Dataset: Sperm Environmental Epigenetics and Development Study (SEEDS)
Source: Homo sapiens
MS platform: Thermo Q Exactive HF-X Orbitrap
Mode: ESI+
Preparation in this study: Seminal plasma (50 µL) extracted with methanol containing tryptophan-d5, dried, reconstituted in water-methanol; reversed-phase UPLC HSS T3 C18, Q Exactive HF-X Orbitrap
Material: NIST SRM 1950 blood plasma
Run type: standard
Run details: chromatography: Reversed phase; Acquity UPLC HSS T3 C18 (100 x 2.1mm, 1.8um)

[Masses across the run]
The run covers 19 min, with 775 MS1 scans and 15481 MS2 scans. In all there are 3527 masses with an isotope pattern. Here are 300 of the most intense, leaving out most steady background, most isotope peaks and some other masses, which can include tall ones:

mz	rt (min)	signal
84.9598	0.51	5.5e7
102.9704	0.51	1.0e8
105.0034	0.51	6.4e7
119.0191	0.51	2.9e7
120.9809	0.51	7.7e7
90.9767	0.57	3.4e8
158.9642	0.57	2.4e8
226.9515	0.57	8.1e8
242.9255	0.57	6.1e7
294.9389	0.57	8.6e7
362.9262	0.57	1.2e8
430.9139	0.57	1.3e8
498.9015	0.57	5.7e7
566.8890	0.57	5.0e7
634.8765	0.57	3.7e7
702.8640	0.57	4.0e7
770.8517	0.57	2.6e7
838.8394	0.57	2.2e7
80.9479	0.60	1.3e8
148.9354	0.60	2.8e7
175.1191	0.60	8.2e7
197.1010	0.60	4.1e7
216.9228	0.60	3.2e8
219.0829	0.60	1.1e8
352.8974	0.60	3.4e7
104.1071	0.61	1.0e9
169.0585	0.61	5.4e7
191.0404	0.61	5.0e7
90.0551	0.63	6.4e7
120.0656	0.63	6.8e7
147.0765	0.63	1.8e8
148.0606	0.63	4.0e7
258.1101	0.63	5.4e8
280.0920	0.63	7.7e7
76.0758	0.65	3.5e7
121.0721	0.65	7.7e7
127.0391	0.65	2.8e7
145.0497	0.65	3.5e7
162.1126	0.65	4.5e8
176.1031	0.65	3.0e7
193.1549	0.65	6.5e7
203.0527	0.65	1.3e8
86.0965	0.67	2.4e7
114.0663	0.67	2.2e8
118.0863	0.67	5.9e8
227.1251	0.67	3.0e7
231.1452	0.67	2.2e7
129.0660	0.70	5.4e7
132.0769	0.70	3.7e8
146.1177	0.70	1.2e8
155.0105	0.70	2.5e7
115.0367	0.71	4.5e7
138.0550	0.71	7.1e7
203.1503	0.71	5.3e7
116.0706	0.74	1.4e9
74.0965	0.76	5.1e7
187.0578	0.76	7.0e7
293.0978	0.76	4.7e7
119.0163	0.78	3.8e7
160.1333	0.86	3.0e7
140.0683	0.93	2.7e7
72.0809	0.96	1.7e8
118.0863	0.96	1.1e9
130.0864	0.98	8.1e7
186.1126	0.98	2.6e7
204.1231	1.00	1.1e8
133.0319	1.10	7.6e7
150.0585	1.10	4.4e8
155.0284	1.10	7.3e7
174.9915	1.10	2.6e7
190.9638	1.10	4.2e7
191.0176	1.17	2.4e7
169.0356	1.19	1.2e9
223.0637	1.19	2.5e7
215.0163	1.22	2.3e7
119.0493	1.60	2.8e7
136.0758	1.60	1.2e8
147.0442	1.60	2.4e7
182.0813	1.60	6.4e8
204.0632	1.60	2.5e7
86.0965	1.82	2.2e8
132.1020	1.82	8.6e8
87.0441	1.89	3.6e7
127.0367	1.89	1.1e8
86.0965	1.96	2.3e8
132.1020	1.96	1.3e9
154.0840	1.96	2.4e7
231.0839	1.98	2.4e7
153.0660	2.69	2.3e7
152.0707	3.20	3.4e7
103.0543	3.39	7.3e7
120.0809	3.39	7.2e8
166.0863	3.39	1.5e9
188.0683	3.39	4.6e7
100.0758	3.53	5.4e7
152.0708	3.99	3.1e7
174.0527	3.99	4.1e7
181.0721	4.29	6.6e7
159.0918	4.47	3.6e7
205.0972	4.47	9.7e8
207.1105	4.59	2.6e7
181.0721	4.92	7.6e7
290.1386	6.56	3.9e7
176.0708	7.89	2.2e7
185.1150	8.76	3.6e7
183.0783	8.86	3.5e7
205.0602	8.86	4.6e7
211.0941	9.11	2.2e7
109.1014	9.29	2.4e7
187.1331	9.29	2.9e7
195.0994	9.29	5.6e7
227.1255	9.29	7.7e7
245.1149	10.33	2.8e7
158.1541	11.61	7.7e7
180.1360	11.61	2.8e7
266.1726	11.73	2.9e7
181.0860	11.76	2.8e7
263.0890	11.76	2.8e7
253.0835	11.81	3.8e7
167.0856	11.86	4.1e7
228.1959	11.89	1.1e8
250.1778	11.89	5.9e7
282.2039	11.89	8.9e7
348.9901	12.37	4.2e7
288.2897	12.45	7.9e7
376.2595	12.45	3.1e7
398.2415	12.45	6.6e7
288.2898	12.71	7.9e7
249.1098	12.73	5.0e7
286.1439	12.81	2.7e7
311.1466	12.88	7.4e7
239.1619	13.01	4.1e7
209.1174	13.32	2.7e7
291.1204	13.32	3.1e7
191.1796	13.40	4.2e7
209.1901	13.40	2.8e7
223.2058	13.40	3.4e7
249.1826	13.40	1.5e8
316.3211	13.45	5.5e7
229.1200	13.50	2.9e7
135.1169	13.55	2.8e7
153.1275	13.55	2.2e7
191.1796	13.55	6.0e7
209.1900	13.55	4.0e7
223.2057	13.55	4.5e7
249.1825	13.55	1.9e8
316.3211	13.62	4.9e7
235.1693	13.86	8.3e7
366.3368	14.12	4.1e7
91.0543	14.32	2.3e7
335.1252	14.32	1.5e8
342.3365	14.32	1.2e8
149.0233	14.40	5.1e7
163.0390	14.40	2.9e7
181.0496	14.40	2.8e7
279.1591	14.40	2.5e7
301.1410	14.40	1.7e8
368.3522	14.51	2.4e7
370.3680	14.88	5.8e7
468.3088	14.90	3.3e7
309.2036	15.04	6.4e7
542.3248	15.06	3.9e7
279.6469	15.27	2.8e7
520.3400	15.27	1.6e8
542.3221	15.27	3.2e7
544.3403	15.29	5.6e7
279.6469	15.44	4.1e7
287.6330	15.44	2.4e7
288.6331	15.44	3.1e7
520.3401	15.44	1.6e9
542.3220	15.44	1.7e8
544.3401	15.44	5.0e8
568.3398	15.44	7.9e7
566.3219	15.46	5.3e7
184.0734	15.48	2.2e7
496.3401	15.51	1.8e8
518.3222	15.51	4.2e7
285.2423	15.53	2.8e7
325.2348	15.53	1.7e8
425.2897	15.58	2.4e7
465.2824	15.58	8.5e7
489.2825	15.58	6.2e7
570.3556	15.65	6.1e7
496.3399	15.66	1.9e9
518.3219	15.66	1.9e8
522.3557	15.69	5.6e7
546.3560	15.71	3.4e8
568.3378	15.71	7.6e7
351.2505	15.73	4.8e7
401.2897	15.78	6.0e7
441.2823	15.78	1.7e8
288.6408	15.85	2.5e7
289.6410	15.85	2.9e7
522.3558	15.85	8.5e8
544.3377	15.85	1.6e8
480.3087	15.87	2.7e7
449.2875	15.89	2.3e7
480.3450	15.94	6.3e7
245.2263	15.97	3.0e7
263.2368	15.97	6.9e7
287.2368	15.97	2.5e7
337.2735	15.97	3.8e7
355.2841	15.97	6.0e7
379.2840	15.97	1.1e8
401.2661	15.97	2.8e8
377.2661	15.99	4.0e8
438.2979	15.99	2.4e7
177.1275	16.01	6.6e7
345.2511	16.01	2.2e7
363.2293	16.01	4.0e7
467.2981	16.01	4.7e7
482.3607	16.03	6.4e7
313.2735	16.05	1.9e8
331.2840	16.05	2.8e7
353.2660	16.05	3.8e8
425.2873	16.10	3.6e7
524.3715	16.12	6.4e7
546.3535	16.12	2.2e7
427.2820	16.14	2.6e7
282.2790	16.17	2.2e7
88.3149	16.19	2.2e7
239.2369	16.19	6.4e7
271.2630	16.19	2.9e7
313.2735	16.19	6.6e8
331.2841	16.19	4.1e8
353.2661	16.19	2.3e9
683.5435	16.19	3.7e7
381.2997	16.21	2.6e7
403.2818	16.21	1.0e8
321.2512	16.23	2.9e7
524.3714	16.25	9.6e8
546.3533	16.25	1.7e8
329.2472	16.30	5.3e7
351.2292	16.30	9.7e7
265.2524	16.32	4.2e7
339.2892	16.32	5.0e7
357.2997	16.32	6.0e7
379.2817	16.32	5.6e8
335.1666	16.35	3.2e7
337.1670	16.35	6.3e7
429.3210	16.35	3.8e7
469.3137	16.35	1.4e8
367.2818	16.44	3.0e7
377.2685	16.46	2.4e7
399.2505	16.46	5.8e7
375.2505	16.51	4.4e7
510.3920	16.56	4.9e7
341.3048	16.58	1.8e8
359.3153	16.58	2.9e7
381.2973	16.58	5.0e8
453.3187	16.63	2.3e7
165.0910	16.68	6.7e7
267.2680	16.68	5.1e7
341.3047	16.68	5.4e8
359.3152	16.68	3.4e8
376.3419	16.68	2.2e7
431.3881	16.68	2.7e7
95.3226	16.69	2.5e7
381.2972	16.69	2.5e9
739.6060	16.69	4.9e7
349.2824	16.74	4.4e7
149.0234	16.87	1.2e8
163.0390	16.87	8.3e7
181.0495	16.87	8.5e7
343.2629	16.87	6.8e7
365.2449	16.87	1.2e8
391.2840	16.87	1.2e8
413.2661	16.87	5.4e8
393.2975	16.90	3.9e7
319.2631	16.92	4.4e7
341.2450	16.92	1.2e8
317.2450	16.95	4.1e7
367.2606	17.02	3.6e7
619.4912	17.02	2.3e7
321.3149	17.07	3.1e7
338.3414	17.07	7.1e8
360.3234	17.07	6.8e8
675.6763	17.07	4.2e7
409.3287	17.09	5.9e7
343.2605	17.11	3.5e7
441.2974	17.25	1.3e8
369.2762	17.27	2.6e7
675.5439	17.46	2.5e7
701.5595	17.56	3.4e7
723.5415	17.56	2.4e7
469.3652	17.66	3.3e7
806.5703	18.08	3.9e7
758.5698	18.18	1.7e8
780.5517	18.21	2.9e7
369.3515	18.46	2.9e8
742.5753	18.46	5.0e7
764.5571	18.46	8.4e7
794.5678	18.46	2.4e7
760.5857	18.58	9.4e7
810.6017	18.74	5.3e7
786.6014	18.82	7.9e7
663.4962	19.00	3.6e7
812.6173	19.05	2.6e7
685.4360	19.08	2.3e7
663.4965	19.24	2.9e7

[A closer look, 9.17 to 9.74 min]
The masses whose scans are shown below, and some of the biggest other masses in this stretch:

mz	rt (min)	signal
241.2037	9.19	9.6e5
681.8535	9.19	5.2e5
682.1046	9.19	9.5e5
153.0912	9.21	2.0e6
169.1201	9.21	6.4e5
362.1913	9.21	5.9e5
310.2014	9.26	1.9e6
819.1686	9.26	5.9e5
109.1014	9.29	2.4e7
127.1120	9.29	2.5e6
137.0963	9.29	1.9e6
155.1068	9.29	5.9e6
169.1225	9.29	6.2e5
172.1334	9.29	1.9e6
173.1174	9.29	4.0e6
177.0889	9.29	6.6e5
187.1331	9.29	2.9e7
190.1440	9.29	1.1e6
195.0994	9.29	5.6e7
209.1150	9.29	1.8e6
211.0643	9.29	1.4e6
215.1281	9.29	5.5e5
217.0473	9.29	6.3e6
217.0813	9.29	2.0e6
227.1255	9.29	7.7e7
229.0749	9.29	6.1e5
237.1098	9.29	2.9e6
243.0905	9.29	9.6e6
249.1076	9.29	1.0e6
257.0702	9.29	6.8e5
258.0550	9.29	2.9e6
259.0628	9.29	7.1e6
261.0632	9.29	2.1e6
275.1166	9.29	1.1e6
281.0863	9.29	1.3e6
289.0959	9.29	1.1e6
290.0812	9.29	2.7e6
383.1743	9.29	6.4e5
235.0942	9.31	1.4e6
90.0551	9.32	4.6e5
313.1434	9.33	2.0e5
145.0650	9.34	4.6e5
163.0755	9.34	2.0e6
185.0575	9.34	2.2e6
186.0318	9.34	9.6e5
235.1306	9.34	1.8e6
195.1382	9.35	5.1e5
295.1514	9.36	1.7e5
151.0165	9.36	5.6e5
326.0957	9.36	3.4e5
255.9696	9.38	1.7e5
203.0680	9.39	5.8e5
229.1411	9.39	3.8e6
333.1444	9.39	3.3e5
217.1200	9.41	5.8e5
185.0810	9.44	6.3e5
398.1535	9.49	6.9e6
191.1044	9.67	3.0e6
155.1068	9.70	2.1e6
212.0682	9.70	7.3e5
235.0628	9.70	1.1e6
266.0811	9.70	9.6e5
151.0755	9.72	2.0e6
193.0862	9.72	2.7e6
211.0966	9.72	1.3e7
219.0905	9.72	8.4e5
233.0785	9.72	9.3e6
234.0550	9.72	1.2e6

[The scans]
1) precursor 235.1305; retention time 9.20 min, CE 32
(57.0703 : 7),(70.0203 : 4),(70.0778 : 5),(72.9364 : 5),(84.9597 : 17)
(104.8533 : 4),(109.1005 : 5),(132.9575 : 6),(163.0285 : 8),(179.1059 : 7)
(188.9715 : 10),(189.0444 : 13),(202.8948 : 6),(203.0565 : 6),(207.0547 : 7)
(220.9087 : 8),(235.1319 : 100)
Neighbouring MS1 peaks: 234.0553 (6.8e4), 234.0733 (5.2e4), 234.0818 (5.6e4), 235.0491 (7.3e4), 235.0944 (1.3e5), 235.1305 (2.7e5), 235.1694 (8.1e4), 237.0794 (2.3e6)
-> Best ion formula, uncertain: C12H20NaO3+. A better scan would help confirm this. The spectrum may be mixed.

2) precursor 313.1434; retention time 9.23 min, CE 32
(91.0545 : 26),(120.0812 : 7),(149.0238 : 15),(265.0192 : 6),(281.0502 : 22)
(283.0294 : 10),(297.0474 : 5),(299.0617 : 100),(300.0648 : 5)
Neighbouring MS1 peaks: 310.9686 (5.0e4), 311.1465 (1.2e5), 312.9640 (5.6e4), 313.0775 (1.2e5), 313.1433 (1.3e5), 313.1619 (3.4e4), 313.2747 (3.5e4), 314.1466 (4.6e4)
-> Fragments with one fitting formula: 120.0812 C8H10N+, 91.0545 C7H7+. Possible markers: 91.0545 (benzyl or tropylium). The spectrum may be mixed.

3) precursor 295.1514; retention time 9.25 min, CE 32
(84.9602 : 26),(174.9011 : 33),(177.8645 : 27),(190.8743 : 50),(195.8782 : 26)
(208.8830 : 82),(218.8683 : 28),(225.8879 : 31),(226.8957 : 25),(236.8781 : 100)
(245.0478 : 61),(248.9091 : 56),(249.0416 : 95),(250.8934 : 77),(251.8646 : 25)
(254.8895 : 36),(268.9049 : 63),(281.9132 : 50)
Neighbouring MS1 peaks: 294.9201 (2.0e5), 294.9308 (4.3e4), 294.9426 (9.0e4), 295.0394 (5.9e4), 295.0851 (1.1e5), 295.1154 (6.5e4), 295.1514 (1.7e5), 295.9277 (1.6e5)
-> Reads as inorganic or metal-containing ion. The spectrum may be mixed.

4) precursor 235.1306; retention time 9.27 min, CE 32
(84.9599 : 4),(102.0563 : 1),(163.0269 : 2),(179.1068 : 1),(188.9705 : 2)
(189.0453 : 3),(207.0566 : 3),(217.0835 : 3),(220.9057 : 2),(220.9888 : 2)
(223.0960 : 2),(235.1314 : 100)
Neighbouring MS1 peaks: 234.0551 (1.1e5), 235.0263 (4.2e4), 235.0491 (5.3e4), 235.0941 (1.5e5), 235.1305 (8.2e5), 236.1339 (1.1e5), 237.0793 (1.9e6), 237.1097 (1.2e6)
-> Best ion formula, uncertain: C12H20NaO3+. A better scan would help confirm this.

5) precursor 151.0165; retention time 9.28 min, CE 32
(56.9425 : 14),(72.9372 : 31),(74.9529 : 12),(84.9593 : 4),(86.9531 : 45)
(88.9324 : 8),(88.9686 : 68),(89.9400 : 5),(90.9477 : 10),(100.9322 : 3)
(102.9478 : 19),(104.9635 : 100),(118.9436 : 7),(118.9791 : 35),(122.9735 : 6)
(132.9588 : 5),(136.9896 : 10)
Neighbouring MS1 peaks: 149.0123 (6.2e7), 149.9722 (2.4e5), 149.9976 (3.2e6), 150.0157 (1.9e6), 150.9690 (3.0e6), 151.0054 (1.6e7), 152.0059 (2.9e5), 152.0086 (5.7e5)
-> Reads as inorganic or metal-containing ion. The spectrum may be mixed.

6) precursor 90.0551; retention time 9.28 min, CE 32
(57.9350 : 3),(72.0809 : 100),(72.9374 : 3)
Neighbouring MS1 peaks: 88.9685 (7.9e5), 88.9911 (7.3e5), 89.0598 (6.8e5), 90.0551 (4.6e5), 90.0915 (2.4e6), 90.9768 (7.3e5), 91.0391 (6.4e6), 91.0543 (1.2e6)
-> Best ion formula, uncertain: C3H8NO2+. Some main peaks are unassigned, so the spectrum may be mixed. The spectrum may be mixed.

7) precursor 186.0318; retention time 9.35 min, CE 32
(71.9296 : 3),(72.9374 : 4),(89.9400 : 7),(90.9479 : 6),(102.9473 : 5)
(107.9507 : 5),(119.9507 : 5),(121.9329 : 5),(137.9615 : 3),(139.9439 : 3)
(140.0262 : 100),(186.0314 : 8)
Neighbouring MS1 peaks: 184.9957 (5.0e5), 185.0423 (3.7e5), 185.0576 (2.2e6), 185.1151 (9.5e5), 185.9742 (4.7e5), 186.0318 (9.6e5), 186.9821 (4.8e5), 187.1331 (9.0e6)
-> Reads as inorganic or metal-containing ion.

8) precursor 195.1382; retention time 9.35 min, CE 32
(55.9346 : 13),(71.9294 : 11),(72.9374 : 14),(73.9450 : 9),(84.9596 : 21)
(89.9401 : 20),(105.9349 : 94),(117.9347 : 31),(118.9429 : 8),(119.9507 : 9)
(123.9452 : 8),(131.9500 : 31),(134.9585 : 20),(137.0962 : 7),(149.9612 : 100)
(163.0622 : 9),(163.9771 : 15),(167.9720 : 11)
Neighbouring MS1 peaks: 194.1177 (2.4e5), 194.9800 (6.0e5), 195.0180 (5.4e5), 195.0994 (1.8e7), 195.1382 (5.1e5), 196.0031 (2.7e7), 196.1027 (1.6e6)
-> Reads as inorganic or metal-containing ion. The spectrum may be mixed.

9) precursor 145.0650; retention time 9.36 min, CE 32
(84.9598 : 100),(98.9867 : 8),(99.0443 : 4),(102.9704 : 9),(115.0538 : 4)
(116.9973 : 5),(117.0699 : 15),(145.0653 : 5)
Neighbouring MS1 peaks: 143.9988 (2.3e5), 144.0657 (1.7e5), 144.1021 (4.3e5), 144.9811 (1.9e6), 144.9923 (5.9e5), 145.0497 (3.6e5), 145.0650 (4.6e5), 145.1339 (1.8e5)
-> Best ion formula, uncertain: C10H9O+. Another ion of the same compound would help confirm this. Some main peaks are unassigned, so the spectrum may be mixed. The spectrum may be mixed.

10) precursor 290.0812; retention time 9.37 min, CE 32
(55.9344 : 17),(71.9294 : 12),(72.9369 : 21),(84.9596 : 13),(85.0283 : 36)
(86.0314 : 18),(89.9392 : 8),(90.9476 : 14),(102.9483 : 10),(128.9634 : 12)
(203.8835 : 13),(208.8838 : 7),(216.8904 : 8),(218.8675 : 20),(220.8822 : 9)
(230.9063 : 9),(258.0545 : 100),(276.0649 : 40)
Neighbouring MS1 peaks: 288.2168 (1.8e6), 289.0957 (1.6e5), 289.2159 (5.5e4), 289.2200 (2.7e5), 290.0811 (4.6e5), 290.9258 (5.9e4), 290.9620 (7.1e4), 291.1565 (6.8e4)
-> Probably not a sample metabolite as such: iron adduct ion, FeC12H21NO2Na+.

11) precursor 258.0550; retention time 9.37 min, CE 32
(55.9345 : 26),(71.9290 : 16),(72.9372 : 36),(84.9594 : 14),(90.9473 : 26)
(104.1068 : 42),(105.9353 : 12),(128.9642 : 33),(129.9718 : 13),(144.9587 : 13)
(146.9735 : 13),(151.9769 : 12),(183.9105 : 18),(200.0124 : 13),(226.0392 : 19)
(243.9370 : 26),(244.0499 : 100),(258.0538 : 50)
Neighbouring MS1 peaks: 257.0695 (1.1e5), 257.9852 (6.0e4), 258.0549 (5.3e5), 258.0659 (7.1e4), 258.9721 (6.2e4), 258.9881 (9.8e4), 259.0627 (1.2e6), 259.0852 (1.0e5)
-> Reads as inorganic or metal-containing ion.

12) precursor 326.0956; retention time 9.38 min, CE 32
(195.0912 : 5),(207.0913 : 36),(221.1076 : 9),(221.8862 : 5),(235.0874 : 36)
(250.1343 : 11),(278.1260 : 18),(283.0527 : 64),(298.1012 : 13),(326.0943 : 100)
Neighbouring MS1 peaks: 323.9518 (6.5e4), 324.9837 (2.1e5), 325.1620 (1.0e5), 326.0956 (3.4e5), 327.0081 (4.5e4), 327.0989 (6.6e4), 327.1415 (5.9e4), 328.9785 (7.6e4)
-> Best ion formula, uncertain: C17H16N3O2S+.
Fragment ions:
  326.0943: precursor
  298.1012: C16H16N3OS+ (CO lost)
  250.1343: C16H16N3+ (CO2S lost)
  235.0874: C15H11N2O+ (C2H5NOS lost)
  221.1076: C15H13N2+
  207.0913: C14H11N2+
  195.0912: C13H11N2+

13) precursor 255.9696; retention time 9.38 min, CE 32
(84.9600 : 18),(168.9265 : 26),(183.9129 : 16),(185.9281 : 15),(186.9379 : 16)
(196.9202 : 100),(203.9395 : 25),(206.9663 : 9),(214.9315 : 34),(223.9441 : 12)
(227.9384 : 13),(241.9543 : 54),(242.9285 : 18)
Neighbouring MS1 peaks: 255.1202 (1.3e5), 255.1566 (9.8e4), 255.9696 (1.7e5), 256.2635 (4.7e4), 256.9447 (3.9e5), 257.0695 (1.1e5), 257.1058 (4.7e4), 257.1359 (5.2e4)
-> Reads as inorganic or metal-containing ion.

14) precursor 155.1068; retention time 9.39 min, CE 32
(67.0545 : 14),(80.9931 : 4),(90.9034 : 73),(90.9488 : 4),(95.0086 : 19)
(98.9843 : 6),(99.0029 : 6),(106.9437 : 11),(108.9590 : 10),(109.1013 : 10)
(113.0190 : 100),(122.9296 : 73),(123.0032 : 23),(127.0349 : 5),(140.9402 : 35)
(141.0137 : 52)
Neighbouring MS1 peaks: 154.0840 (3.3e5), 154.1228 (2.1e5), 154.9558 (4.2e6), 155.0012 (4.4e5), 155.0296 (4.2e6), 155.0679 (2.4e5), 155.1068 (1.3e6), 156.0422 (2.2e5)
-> Ion formula C9H15O2+; adduct and structure open. A better scan would help confirm this. Some main peaks are unassigned, so the spectrum may be mixed. The spectrum may be mixed.

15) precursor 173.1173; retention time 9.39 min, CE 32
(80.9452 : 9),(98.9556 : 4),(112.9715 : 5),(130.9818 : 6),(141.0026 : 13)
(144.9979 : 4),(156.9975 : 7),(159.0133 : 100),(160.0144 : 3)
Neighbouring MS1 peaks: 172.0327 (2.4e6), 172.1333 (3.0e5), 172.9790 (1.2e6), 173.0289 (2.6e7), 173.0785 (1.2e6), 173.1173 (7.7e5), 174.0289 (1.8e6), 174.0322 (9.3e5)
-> Ion formula C9H17O3+; adduct and structure open. Possibly formed in the source. Some main peaks are unassigned, so the spectrum may be mixed. The spectrum may be mixed.

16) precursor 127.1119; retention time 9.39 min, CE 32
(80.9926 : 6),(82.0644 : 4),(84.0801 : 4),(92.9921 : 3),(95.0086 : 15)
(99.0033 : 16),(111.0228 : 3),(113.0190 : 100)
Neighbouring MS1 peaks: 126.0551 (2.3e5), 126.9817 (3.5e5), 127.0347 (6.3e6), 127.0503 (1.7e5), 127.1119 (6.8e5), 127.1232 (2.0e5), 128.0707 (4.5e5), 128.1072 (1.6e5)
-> Best ion formula, uncertain: C8H15O+. Some main peaks are unassigned, so the spectrum may be mixed. The spectrum may be mixed.

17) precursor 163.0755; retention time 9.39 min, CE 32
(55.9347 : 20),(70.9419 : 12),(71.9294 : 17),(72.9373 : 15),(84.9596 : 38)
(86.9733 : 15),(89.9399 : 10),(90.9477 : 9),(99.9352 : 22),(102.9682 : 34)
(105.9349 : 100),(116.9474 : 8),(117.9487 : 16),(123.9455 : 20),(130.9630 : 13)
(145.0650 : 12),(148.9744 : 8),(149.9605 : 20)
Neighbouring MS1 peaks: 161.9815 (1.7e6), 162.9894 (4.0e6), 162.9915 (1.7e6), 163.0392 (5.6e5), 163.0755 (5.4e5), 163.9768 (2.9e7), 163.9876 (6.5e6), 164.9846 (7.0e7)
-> Reads as inorganic or metal-containing ion. The spectrum may be mixed.

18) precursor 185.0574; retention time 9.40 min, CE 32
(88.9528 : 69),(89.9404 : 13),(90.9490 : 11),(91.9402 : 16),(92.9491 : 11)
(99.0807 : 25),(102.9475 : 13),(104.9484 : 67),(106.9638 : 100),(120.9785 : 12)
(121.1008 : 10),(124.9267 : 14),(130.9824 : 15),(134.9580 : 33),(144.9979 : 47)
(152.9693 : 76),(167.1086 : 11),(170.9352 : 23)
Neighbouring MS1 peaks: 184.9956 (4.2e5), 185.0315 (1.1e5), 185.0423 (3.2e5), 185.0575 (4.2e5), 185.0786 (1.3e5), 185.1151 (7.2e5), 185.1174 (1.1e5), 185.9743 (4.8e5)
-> Ion formula C10H10NaO2+; adduct and structure open. Another ion of the same compound would help confirm this. Some main peaks are unassigned, so the spectrum may be mixed. The spectrum may be mixed.

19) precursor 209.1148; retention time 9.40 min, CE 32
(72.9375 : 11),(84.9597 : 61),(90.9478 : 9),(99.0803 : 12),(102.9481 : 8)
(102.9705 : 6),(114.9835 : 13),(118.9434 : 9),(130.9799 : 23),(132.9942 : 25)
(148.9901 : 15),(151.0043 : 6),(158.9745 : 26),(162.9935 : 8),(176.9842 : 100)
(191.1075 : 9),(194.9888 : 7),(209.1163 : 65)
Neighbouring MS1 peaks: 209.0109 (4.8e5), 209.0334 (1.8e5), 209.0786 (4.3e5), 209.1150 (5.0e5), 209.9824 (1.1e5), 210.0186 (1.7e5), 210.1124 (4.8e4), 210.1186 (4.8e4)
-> Ion formula C10H18NaO3+; adduct and structure open. Another ion of the same compound would help confirm this. Some main peaks are unassigned, so the spectrum may be mixed. The spectrum may be mixed.

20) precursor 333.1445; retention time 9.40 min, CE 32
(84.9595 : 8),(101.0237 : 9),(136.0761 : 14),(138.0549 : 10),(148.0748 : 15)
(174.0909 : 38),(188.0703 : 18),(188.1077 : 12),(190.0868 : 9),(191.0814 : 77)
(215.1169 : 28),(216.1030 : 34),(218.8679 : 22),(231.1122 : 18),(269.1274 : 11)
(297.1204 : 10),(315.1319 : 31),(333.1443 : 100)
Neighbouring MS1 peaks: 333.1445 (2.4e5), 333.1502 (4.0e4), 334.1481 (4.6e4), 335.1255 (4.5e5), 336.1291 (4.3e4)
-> Likely formula C17H20N2O5 ([M+H]+, ion C17H21N2O5+).
Fragment ions:
  333.1443: precursor
  231.1122: C13H15N2O2+
  216.1030: C13H14NO2+
  191.0814: C10H11N2O2+
  190.0868: C11H12NO2+
  188.1077: C12H14NO+
  188.0703: C11H10NO2+
  174.0909: C11H12NO+
  138.0549: C7H8NO2+
  136.0761: C8H10NO+
  101.0237: C4H5O3+

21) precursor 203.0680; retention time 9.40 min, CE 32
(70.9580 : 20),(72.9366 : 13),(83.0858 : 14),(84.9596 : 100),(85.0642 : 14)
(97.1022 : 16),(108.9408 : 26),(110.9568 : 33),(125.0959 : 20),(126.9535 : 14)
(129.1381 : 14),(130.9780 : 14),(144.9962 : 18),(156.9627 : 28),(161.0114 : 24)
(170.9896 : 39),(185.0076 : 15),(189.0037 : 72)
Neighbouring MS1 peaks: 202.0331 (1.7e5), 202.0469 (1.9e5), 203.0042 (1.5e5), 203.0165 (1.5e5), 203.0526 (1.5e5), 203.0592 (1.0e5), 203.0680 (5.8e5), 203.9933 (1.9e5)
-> Fragments with one fitting formula: 83.0858 C6H11+. The spectrum may be mixed.

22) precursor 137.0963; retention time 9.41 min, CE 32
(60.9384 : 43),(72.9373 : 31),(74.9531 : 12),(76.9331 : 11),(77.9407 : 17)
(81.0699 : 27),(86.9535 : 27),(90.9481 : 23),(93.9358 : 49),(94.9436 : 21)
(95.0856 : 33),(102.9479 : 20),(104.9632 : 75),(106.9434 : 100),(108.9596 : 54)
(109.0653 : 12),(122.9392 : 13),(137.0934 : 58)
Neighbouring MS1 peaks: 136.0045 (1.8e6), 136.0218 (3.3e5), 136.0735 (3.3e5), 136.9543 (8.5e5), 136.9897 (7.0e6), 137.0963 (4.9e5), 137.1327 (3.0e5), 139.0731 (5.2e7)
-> Neutral losses: C2H2O to 95.0856. Fragments with one fitting formula: 109.0653 C7H9O+, 95.0856 C7H11+, 81.0699 C6H9+. The spectrum may be mixed.

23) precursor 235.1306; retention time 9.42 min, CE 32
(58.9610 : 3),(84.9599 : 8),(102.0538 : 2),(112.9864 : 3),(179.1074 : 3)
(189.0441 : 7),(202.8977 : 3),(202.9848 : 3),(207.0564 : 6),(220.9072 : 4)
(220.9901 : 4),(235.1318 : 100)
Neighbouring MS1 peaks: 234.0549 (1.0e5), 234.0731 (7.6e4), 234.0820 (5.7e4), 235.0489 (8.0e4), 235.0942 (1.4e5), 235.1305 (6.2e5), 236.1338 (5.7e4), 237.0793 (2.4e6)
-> Best ion formula, uncertain: C12H20NaO3+. A better scan would help confirm this.

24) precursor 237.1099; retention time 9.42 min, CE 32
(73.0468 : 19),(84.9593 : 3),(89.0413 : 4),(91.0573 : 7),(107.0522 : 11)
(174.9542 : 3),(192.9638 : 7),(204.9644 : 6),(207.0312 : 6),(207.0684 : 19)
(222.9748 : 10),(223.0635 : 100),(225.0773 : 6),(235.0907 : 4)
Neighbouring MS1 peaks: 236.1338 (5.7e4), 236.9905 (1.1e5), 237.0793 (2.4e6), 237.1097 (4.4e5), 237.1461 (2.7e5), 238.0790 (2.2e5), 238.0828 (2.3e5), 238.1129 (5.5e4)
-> Reads as siloxane background ion. The spectrum may be mixed.

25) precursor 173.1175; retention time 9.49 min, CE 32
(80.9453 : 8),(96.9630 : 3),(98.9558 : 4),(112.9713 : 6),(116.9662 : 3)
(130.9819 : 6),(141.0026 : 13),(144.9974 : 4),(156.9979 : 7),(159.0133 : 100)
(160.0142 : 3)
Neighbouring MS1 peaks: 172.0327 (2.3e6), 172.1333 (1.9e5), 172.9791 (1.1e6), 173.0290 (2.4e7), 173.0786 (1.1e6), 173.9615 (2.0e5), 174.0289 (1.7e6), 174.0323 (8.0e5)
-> Ion formula C9H17O3+; adduct and structure open. Possibly formed in the source. Some main peaks are unassigned, so the spectrum may be mixed. The spectrum may be mixed.

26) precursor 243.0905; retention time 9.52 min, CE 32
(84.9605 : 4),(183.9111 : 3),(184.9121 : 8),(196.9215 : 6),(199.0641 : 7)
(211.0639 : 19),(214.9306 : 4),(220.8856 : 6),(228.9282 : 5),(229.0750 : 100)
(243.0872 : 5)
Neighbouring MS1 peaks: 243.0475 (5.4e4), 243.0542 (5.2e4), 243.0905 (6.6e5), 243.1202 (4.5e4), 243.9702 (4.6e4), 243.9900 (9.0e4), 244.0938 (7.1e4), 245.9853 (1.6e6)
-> Reads as metal adduct ion. A better scan would help confirm this.

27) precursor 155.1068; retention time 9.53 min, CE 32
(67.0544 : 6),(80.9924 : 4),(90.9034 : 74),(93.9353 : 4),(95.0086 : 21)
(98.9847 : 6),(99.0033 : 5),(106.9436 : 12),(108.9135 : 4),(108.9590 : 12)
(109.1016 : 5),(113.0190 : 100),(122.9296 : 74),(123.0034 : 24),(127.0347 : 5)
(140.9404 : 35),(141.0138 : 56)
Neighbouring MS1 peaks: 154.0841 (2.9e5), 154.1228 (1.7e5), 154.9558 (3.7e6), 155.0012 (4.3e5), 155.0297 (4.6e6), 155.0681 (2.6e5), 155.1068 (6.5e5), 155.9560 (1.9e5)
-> Ion formula C9H15O2+; adduct and structure open. Possibly formed in the source. Some main peaks are unassigned, so the spectrum may be mixed. The spectrum may be mixed.

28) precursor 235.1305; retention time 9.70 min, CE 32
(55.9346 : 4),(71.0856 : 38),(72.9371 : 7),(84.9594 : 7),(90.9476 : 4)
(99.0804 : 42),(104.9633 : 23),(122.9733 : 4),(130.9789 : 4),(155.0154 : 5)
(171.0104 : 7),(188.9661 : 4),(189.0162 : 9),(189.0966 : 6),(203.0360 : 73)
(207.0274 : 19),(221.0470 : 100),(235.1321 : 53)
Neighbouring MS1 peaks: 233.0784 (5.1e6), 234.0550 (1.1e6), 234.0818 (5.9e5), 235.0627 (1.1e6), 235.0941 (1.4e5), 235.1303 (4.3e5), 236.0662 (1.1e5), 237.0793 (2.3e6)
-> Ion formula C12H20NaO3+; adduct and structure open. Another ion of the same compound would help confirm this. Some main peaks are unassigned, so the spectrum may be mixed. The spectrum may be mixed.

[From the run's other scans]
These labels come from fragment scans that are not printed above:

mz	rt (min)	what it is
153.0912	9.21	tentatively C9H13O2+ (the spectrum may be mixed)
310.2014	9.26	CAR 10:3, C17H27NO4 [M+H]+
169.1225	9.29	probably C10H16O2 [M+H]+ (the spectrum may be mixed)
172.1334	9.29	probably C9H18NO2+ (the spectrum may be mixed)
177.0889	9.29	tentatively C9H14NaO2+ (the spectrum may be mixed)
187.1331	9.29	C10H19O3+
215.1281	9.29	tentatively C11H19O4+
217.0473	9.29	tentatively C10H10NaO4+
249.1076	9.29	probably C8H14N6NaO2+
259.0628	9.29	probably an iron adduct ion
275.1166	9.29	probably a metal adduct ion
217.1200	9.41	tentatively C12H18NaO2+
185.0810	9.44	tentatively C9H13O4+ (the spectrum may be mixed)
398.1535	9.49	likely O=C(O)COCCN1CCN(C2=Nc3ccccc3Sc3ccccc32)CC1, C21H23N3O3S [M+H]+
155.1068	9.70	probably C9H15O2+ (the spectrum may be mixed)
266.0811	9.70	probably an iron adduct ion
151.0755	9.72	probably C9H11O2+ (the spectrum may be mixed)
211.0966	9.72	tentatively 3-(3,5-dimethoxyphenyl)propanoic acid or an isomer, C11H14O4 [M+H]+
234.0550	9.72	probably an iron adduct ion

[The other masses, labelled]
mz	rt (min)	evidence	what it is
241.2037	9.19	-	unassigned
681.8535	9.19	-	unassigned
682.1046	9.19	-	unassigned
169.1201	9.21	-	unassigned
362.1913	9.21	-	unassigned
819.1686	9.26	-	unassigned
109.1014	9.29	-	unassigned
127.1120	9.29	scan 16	tentatively C8H15O+ (the spectrum may be mixed)
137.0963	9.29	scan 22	unassigned
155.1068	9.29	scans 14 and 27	probably C9H15O2+ (the spectrum may be mixed)
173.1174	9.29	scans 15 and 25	probably C9H17O3+ (the spectrum may be mixed), which with 195.0994, 190.1440 and 217.0813 fits [M+H]+ of C9H16O3
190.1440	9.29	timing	probably [M+NH4]+ of the molecule that gives 173.1174 (C9H16O3)
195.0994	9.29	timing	probably [M+Na]+ of the molecule that gives 173.1174 (C9H16O3)
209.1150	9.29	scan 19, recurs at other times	probably C10H18NaO3+ (the spectrum may be mixed) (perhaps background, or a peak's tail)
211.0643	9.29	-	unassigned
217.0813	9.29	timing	probably [M+2Na-H]+ of the molecule that gives 173.1174 (C9H16O3)
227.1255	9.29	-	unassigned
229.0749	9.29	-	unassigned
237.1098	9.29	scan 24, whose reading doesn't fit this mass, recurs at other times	unassigned (perhaps background, or a peak's tail)
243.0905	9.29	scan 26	probably a metal adduct ion
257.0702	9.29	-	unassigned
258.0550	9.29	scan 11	probably an inorganic or metal-containing ion
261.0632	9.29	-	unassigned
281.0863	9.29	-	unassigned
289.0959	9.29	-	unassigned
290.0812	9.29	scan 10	probably an iron adduct ion
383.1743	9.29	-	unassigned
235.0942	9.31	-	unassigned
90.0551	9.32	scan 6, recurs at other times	tentatively C3H8NO2+ (the spectrum may be mixed) (perhaps background, or a peak's tail)
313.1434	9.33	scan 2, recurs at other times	unassigned (perhaps background, or a peak's tail)
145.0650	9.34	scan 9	tentatively C10H9O+ (the spectrum may be mixed)
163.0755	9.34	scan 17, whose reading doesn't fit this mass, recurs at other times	unassigned (perhaps background, or a peak's tail)
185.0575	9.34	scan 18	probably C10H10NaO2+ (the spectrum may be mixed)
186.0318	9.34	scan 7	probably an inorganic or metal-containing ion
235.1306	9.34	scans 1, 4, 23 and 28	tentatively C12H20NaO3+ (the spectrum may be mixed)
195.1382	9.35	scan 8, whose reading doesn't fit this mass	unassigned
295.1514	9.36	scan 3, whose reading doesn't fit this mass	unassigned
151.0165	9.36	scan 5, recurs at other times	probably an inorganic or metal-containing ion (perhaps background, or a peak's tail)
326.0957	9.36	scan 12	tentatively C17H16N3O2S+
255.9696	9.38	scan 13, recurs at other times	probably an inorganic or metal-containing ion (perhaps background, or a peak's tail)
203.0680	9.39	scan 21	unassigned
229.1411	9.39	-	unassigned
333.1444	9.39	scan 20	probably C17H20N2O5 [M+H]+
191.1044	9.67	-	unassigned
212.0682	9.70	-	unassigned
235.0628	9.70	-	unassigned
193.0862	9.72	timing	probably [M+H-H2O]+ of the molecule that gives 211.0966 (tentatively 3-(3,5-dimethoxyphenyl)propanoic acid or an isomer)
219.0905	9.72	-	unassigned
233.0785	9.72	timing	probably [M+Na]+ of the molecule that gives 211.0966 (tentatively 3-(3,5-dimethoxyphenyl)propanoic acid or an isomer)

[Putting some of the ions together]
- At 9.29 min, 4 masses probably come from one molecule, C9H16O3: 173.1174 [M+H]+, 195.0994 [M+Na]+, 190.1440 [M+NH4]+ and 217.0813 [M+2Na-H]+.
- At 9.72 min, 3 masses probably come from one molecule, tentatively 3-(3,5-dimethoxyphenyl)propanoic acid or an isomer (C11H14O4): 211.0966 [M+H]+, 233.0785 [M+Na]+ and 193.0862 [M+H-H2O]+.